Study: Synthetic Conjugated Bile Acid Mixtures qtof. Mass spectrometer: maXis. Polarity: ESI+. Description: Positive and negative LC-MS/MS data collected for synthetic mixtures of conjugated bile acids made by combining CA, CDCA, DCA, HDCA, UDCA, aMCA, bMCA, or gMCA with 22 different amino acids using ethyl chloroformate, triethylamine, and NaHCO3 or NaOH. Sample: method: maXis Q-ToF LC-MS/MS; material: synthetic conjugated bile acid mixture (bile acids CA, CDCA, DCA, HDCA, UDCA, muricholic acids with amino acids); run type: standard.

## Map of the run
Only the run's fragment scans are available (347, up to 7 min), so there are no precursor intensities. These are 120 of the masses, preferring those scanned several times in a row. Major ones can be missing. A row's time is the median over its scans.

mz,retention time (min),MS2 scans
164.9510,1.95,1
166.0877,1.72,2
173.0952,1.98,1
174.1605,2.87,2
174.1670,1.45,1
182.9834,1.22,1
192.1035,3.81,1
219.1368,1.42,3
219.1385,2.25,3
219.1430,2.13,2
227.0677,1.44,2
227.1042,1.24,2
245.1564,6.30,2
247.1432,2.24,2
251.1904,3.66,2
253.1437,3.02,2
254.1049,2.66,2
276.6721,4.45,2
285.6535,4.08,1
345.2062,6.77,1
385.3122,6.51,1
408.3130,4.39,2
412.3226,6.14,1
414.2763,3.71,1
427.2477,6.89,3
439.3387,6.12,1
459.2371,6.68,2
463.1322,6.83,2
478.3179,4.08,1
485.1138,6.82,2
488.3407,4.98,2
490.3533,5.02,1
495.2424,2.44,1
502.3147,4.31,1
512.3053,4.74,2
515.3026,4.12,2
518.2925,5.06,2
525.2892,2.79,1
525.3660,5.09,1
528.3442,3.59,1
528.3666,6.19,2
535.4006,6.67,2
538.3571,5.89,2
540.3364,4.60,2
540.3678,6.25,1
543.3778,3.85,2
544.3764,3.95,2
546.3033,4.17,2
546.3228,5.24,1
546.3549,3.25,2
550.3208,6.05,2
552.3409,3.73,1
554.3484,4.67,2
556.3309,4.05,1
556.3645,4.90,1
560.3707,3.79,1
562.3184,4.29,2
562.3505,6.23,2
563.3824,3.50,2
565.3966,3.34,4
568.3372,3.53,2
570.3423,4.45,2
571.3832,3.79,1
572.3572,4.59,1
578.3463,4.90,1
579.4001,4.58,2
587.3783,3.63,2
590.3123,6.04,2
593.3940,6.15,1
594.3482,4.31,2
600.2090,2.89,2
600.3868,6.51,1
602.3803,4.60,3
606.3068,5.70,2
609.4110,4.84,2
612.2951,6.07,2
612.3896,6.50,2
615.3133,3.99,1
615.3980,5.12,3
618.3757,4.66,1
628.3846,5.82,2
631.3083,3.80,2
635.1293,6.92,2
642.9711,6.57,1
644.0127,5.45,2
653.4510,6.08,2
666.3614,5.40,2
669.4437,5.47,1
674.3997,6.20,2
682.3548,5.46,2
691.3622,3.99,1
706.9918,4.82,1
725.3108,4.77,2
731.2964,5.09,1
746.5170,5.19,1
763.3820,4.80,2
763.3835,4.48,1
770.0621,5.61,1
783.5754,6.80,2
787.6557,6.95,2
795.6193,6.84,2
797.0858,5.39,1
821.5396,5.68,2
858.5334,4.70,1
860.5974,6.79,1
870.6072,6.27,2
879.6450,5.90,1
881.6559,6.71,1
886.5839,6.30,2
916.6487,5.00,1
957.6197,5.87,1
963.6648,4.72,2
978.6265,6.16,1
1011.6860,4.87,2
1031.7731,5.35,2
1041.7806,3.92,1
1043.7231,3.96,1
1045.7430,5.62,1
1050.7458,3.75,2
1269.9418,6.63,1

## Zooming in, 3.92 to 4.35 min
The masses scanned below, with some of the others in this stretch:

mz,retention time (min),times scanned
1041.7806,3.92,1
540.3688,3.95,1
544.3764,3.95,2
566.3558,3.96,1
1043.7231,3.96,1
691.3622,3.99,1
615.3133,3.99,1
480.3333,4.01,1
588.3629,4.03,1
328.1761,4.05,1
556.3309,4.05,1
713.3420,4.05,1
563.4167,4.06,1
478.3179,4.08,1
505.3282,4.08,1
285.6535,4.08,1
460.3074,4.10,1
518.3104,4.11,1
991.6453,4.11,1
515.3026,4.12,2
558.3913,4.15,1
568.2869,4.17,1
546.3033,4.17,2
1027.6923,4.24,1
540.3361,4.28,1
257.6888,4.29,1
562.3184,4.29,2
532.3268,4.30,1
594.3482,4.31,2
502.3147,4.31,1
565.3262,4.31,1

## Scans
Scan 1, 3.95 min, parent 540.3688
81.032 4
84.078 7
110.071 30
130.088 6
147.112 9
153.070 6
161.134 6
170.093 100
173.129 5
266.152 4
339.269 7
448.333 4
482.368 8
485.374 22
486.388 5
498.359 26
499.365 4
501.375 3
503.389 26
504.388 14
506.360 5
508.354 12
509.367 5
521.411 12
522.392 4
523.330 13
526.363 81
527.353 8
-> Mass differences fit C2H2O to 498.359. Small ions: 161.134 C12H17+, 130.088 C6H12NO2+. No confident formula. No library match.

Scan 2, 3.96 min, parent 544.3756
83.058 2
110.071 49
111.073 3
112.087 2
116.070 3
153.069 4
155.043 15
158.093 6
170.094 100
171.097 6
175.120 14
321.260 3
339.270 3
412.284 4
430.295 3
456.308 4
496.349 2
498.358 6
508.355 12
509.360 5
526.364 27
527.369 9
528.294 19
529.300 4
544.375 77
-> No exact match. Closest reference: His-HDCA, CC(CCC(=O)NC(Cc1c[nH]cn1)C(=O)O)C1CCC2C3CC(O)C4CC(O)CCC4(C)C3CCC12C ([M+H]+ 530.3588), shifted by +14.0157 (+CH2). Likely C31H49N3O5, observed as [M+H]+. The scaffold is a hypothesis.
Peak assignments: 110.071 = C5H8N3+; 112.087 = C5H10N3+; 170.094 = C7H12N3O2+; 321.260 = C24H33+; 508.355 = C31H46N3O3+ (loss of 2 H2O); 526.364 = C31H48N3O4+ (loss of H2O); 544.375 = precursor

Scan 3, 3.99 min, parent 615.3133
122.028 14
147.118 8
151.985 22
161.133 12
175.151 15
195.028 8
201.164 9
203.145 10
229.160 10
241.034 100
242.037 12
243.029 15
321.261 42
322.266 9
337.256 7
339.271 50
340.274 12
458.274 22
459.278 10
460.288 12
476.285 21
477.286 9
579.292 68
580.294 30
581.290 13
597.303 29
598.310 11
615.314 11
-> Ion C30H51N2O7S2+, likely [M+H]+ of C30H50N2O7S2; structure open. (p = 0.85). Class: Steroids and steroid derivatives. This scan alone may not settle the call.
Peak assignments: 122.028 = C3H8NO2S+; 147.118 = C11H15+; 161.133 = C12H17+; 175.151 = C10H23S+; 201.164 = C15H21+; 203.145 = C14H19O+; 229.160 = C16H21O+; 458.274 = C27H40NO3S+; 579.292 = C30H47N2O5S2+ (loss of 2 H2O); 597.303 = C30H49N2O6S2+ (loss of H2O); 615.314 = precursor
Possible structures for C30H50N2O7S2 [M+H]+ (probability): CC(CCC(=O)NC(CSSCC(N)C(=O)O)C(=O)O)C1CCC2C3CCC4CC(O)CCC4(C)C3CC(O)C12C (in silico) 19%; other 81%

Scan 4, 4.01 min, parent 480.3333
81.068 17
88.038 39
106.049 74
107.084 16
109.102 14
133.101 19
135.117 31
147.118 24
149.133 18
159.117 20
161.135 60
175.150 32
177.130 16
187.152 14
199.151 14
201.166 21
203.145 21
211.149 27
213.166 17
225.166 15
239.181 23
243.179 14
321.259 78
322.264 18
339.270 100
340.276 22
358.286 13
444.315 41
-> Ion C27H46NO6+, likely [M+H]+ of C27H45NO6; structure open. (p = 0.96). Class: Steroids and steroid derivatives.
Peak assignments: 106.049 = C3H8NO3+; 109.102 = C8H13+; 133.101 = C10H13+; 135.117 = C10H15+; 147.118 = C11H15+; 149.133 = C11H17+; 159.117 = C12H15+; 175.150 = C13H19+; 199.151 = C15H19+; 201.166 = C15H21+; 203.145 = C14H19O+; 211.149 = C16H19+; 213.166 = C16H21+; 225.166 = C17H21+; 239.181 = C18H23+; 321.259 = C24H33+; 444.315 = C27H42NO4+ (loss of 2 H2O)

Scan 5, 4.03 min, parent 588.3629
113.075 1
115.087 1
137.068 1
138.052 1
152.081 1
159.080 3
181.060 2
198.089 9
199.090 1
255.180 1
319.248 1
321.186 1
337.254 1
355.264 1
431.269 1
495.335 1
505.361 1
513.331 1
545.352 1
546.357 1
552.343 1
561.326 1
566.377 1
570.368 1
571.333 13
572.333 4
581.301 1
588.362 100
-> Ion C30H51N3NaO7+, likely [M+Na]+ of C30H51N3O7; structure open. (p = 0.92). Class: Steroids and steroid derivatives.
Peak assignments: 115.087 = C5H11N2O+; 152.081 = C5H11N3NaO+; 159.080 = C9H12NaO+; 181.060 = C6H10N2NaO3+; 319.248 = C17H35O5+; 505.361 = C27H50N2NaO5+ (loss of C3HNO2); 513.331 = C28H46N2NaO5+ (loss of C2H5NO2); 572.333 = C29H47N3NaO7+ (loss of CH4); 588.362 = precursor

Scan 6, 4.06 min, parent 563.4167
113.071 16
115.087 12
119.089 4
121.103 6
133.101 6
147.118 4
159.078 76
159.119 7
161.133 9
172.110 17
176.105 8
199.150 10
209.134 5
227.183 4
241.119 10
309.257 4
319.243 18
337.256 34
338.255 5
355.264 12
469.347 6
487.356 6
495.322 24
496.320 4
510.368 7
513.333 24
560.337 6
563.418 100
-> Ion C31H55N4O5+, likely [M+H]+ of C31H54N4O5; structure open. (p = 0.87). Class: Steroids and steroid derivatives. This scan alone may not settle the call.
Peak assignments: 113.071 = C5H9N2O+; 115.087 = C5H11N2O+; 121.103 = C9H13+; 133.101 = C10H13+; 147.118 = C11H15+; 159.078 = C6H11N2O3+; 159.119 = C12H15+; 161.133 = C12H17+; 172.110 = C7H14N3O2+; 176.105 = C6H14N3O3+; 199.150 = C15H19+; 209.134 = C16H17+; 241.119 = C11H17N2O4+; 319.243 = C19H31N2O2+; 469.347 = C29H45N2O3+; 487.356 = C29H47N2O4+ (loss of C2H8N2O); 510.368 = C31H48N3O3+ (loss of 2 H2O + NH3); 563.418 = precursor
Possible structures for C31H54N4O5 [M+H]+ (probability): CC(CCC(=O)NC(CCCCNC(=N)N)C(=O)O)C1CCC2C3CC(O)C4CC(O)CCC4(C)C3CCC12C (in silico) 6%; CC(CCC(=O)NC(CCCCNC(=N)N)C(=O)O)C1CCC2C3C(O)CC4CC(O)CCC4(C)C3CCC12C (in silico) 5%; COC(=O)C(CCCNC(=N)N)NC(=O)CCC(C)C1CCC2C3C(O)CC4CC(O)CCC4(C)C3CCC12C (in silico) 3%; other 86%

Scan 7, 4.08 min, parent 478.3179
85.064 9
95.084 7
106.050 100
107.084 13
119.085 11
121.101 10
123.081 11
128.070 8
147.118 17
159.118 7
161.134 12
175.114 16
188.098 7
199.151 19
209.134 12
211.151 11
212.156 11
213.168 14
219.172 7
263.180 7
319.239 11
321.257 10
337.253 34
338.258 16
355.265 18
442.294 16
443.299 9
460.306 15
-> The ion is C27H44NO6+. (p = 1.00). Class: Steroids and steroid derivatives.
Peak assignments: 106.050 = C3H8NO3+; 119.085 = C9H11+; 121.101 = C9H13+; 123.081 = C8H11O+; 128.070 = C6H10NO2+; 147.118 = C11H15+; 159.118 = C12H15+; 161.134 = C12H17+; 175.114 = C12H15O+; 199.151 = C15H19+; 209.134 = C16H17+; 211.151 = C16H19+; 321.257 = C24H33+; 337.253 = C24H33O+; 355.265 = C24H35O2+; 442.294 = C27H40NO4+ (loss of 2 H2O); 460.306 = C27H42NO5+ (loss of H2O)

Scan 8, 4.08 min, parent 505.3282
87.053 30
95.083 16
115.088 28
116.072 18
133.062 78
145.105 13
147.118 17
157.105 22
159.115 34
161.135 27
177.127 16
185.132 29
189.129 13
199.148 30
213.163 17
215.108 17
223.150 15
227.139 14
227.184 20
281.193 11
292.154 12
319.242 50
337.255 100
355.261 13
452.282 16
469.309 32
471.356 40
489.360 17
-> The ion is C28H45N2O6+. (p = 0.98). Class: Steroids and steroid derivatives.
Peak assignments: 115.088 = C5H11N2O+; 116.072 = C5H10NO2+; 133.062 = C4H9N2O3+; 147.118 = C11H15+; 159.115 = C7H15N2O2+; 161.135 = C12H17+; 177.127 = C12H17O+; 185.132 = C14H17+; 189.129 = C13H17O+; 199.148 = C15H19+; 213.163 = C11H21N2O2+; 215.108 = C14H15O2+; 223.150 = C17H19+; 227.139 = C11H19N2O3+; 281.193 = C20H25O+; 292.154 = C16H22NO4+; 319.242 = C19H31N2O2+; 337.255 = C24H33O+; 355.261 = C19H35N2O4+; 452.282 = C28H38NO4+ (loss of 2 H2O + NH3); 469.309 = C28H41N2O4+ (loss of 2 H2O)

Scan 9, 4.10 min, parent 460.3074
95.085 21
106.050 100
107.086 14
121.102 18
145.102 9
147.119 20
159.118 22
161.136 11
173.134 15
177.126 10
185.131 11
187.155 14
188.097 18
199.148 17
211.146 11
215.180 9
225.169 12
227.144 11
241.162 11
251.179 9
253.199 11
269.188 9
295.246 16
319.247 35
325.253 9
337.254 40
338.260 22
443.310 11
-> The ion is C27H42NO5+. (p = 1.00). Class: Steroids and steroid derivatives.
Peak assignments: 95.085 = C7H11+; 106.050 = C3H8NO3+; 107.086 = C8H11+; 121.102 = C9H13+; 145.102 = C11H13+; 147.119 = C11H15+; 159.118 = C12H15+; 173.134 = C13H17+; 199.148 = C15H19+; 215.180 = C16H23+; 227.144 = C16H19O+; 241.162 = C17H21O+; 251.179 = C19H23+; 253.199 = C19H25+; 295.246 = C22H31+; 325.253 = C23H33O+; 337.254 = C24H33O+

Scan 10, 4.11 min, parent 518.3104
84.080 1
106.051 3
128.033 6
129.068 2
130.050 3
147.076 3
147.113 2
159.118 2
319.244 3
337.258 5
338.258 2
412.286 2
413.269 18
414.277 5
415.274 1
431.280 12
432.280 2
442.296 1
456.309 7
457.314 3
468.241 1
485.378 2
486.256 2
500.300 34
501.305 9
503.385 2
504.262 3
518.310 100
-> Ion C27H45NNaO7+, likely [M+Na]+ of C27H45NO7; structure open. (p = 0.97). Class: Steroids and steroid derivatives.
Peak assignments: 84.080 = C5H10N+; 106.051 = C3H8NO3+; 128.033 = C3H7NNaO3+; 130.050 = C5H8NO3+; 159.118 = C12H15+; 337.258 = C17H37O6+; 338.258 = C16H36NO6+; 432.280 = C25H38NO5+; 456.309 = C26H43NNaO4+ (loss of CH2O3); 500.300 = C27H43NNaO6+ (loss of H2O); 518.310 = precursor

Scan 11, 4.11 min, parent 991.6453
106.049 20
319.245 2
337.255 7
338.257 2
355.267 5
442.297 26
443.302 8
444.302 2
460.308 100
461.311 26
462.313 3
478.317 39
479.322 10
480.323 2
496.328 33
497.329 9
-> Comes out with scan 10, and together they fit one molecule, C27H45NO7, as [M+Na]+ there and [2M+H]+ here. The ion is then C54H91N2O14+.
Peak assignments: 106.049 = C3H8NO3+; 337.255 = C24H33O+; 355.267 = C24H35O2+; 442.297 = C27H40NO4+; 460.308 = C27H42NO5+

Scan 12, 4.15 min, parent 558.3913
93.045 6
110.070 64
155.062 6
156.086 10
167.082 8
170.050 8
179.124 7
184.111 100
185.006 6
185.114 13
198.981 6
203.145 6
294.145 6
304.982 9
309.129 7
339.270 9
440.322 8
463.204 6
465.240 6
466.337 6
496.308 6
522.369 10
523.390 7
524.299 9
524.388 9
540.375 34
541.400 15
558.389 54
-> Best ion formula, uncertain: C32H52N3O5+.

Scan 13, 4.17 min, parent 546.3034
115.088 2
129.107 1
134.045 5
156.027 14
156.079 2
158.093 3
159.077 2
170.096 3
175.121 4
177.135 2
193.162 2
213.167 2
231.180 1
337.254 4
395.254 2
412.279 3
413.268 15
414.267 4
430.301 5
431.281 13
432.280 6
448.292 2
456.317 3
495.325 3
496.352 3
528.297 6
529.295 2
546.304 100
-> Level 3: C28H45NO8 | [M+Na]+ | Asp-CA or isomer | CC(CCC(=O)NC(CC(=O)O)C(=O)O)C1CCC2C3C(O)CC4CC(O)CCC4(C)C3CC(O)C12C The isomer Asp-bMCA (CC(CCC(=O)NC(CC(=O)O)C(=O)O)C1CCC2C3C(O)C(O)C4CC(O)CCC4(C)C3CCC12C) fits about as well.
Peak assignments: 134.045 = C4H8NO4+; 156.027 = C4H7NNaO4+; 156.079 = C9H11NNa+; 430.301 = C26H40NO4+; 432.280 = C25H38NO5+; 528.297 = C28H43NNaO7+ (loss of H2O); 546.304 = precursor

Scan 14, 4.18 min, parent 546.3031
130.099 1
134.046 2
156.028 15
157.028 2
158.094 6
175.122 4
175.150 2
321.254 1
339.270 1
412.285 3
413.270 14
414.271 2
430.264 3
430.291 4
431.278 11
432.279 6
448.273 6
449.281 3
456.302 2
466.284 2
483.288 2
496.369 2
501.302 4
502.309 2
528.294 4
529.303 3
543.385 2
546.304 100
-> Ion C28H45NNaO8+, likely [M+Na]+ of C28H45NO8; structure open. (p = 0.98). Class: Steroids and steroid derivatives.
Peak assignments: 134.046 = C4H8NO4+; 156.028 = C4H7NNaO4+; 158.094 = C9H13NNa+; 175.150 = C13H19+; 430.264 = C25H36NO5+; 432.279 = C25H38NO5+; 456.302 = C24H42NO7+ (loss of C4H3NaO); 528.294 = C28H43NNaO7+ (loss of H2O); 546.304 = precursor

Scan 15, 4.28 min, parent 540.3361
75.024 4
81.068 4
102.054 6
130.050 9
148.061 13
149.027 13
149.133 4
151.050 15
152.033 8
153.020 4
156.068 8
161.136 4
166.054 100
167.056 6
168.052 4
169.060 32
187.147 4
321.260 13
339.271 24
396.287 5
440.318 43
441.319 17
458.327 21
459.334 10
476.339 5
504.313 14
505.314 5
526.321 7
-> Ion C29H50NO6S+, likely [M+H]+ of C29H49NO6S; structure open. (p = 0.88). Class: Steroids and steroid derivatives.
Peak assignments: 102.054 = C4H8NO2+; 130.050 = C5H8NO3+; 148.061 = C5H10NO4+; 149.027 = C5H9O3S+; 149.133 = C11H17+; 153.020 = C7H5O4+; 156.068 = C7H10NO3+; 161.136 = C9H21S+; 166.054 = C5H12NO3S+; 168.052 = C4H10NO6+; 321.260 = C21H37S+; 458.327 = C28H44NO4+; 504.313 = C29H46NO4S+ (loss of 2 H2O); 526.321 = C28H48NO6S+ (loss of CH2)

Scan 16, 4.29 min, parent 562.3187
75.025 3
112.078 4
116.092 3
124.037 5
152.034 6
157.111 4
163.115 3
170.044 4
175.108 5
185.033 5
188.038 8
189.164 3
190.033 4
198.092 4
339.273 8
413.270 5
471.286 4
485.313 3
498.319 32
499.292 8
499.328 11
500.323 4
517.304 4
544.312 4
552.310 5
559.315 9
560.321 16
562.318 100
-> Appears at about the same time as scan 15, and together they fit one molecule, C29H49NO6S, as [M+H]+ there and [M+Na]+ here. So this ion is probably C29H49NNaO6S+.
Peak assignments: 112.078 = C6H10NO+; 124.037 = C4H7NNaO2+; 163.115 = C8H19OS+; 485.313 = C28H46NaO3S+ (loss of CH3NO3); 498.319 = C28H45NNaO5+ (loss of CH4OS); 499.292 = C28H44NaO4S+ (loss of CH5NO2); 517.304 = C28H46NaO5S+ (loss of CH3NO); 544.312 = C29H47NNaO5S+ (loss of H2O); 562.318 = precursor

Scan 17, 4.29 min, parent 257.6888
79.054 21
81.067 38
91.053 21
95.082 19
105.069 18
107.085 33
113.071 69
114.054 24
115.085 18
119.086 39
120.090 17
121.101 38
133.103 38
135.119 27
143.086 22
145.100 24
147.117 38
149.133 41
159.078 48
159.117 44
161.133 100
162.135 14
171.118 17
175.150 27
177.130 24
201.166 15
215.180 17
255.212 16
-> No confident formula. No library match.

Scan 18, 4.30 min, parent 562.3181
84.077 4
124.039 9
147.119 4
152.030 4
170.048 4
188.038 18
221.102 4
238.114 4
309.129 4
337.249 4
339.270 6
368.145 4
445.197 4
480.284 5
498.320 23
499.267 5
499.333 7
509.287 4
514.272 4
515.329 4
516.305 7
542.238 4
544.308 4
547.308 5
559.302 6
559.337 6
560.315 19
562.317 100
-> Appears at about the same time as scan 15, and the two masses fit one molecule, C29H49NO6S, as [M+H]+ there and [M+Na]+ here. That would make the ion C29H49NNaO6S+.
Peak assignments: 147.119 = C11H15+; 170.048 = C4H12NO4S+; 238.114 = C9H20NO4S+; 480.284 = C26H42NO5S+ (loss of C3H7NaO); 498.320 = C28H45NNaO5+ (loss of CH4OS); 544.308 = C29H47NNaO5S+ (loss of H2O)
Possible structures for C29H49NO6S [M+Na]+ (probability): CC(CCC(=O)N1CCCC1CS(=O)(=O)O)C1CCC2C3CCC4CC(O)CCC4(C)C3CC(O)C12C 4%; CC(CCC(=O)N1CCCC(S(=O)(=O)O)C1)C1CCC2C3CCC4CC(O)CCC4(C)C3CC(O)C12C 3%; CC(CCC(=O)N1CCC(S(=O)(=O)O)CC1)C1CCC2C3CCC4CC(O)CCC4(C)C3CC(O)C12C 3%; other 90%

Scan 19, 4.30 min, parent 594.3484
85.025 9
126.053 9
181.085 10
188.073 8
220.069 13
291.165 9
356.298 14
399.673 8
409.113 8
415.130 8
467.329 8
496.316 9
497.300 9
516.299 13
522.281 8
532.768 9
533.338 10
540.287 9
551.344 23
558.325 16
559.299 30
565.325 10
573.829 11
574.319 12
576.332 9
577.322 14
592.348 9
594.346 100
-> Mass differences fit NH3 to 577.322, HNCO to 551.344. No confident formula. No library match.

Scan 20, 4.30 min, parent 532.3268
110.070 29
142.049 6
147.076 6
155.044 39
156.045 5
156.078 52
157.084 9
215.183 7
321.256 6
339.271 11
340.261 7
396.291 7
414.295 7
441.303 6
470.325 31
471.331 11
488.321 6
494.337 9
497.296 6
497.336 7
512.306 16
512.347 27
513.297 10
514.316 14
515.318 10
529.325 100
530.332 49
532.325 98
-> The ion is C28H47NNaO7+. This scan alone may not settle the call.

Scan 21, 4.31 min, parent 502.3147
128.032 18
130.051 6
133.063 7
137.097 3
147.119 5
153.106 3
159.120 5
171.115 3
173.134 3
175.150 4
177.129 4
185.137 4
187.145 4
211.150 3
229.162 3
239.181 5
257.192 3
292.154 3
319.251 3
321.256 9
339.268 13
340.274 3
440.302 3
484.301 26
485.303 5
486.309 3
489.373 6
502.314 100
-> Best ion formula, uncertain: C27H45NNaO6+. (p = 0.80). Class: Steroids and steroid derivatives.
Peak assignments: 128.032 = C3H7NNaO3+; 130.051 = C5H8NO3+; 133.063 = C7H10NaO+; 137.097 = C9H13O+; 173.134 = C13H17+; 175.150 = C13H19+; 177.129 = C12H17O+; 211.150 = C16H19+; 229.162 = C16H21O+; 257.192 = C18H25O+; 319.251 = C17H35O5+; 502.314 = precursor

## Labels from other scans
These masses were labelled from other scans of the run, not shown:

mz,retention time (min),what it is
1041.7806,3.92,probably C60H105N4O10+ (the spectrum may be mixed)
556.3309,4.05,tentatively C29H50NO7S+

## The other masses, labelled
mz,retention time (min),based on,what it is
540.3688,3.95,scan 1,not assigned
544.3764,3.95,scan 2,probably C31H49N3O5 [M+H]+
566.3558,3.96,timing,probably [M+Na]+ of the molecule that gives 544.3764 (C31H49N3O5)
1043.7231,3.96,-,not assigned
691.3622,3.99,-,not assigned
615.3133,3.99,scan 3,probably C30H50N2O7S2 [M+H]+
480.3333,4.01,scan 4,probably C27H45NO6 [M+H]+
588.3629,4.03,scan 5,probably C30H51N3O7 [M+Na]+
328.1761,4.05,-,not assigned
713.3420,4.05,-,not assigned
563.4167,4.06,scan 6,probably C31H54N4O5 [M+H]+
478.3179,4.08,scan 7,C27H44NO6+
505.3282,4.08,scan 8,C28H45N2O6+
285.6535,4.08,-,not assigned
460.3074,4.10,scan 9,C27H42NO5+
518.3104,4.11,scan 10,probably C27H45NO7 [M+Na]+
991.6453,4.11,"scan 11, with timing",probably [2M+H]+ of the molecule that gives 518.3104 (C27H45NO7)
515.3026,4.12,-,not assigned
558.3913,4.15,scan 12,tentatively C32H52N3O5+
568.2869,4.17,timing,probably [M+2Na-H]+ of the molecule that gives 546.3033 (tentatively Asp-CA or an isomer)
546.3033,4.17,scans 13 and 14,"tentatively Asp-CA or an isomer, C28H45NO8 [M+Na]+"
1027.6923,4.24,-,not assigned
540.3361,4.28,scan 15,probably C29H49NO6S [M+H]+
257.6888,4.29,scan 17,not assigned
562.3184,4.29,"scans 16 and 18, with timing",probably [M+Na]+ of the molecule that gives 540.3361 (C29H49NO6S)
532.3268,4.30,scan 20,probably C28H47NNaO7+
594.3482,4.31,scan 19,not assigned
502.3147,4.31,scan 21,tentatively C27H45NNaO6+
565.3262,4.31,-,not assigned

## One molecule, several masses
- At 3.95 min, 2 masses probably come from one molecule, C31H49N3O5: 544.3764 [M+H]+ and 566.3558 [M+Na]+.
- At 4.11 min, 2 masses probably come from one molecule, C27H45NO7: 518.3104 [M+Na]+ and 991.6453 [2M+H]+.
- At 4.17 min, 2 masses probably come from one molecule, tentatively Asp-CA or an isomer (C28H45NO8): 546.3033 [M+Na]+ and 568.2869 [M+2Na-H]+.
- At 4.28 min, 2 masses probably come from one molecule, C29H49NO6S: 540.3361 [M+H]+ and 562.3184 [M+Na]+.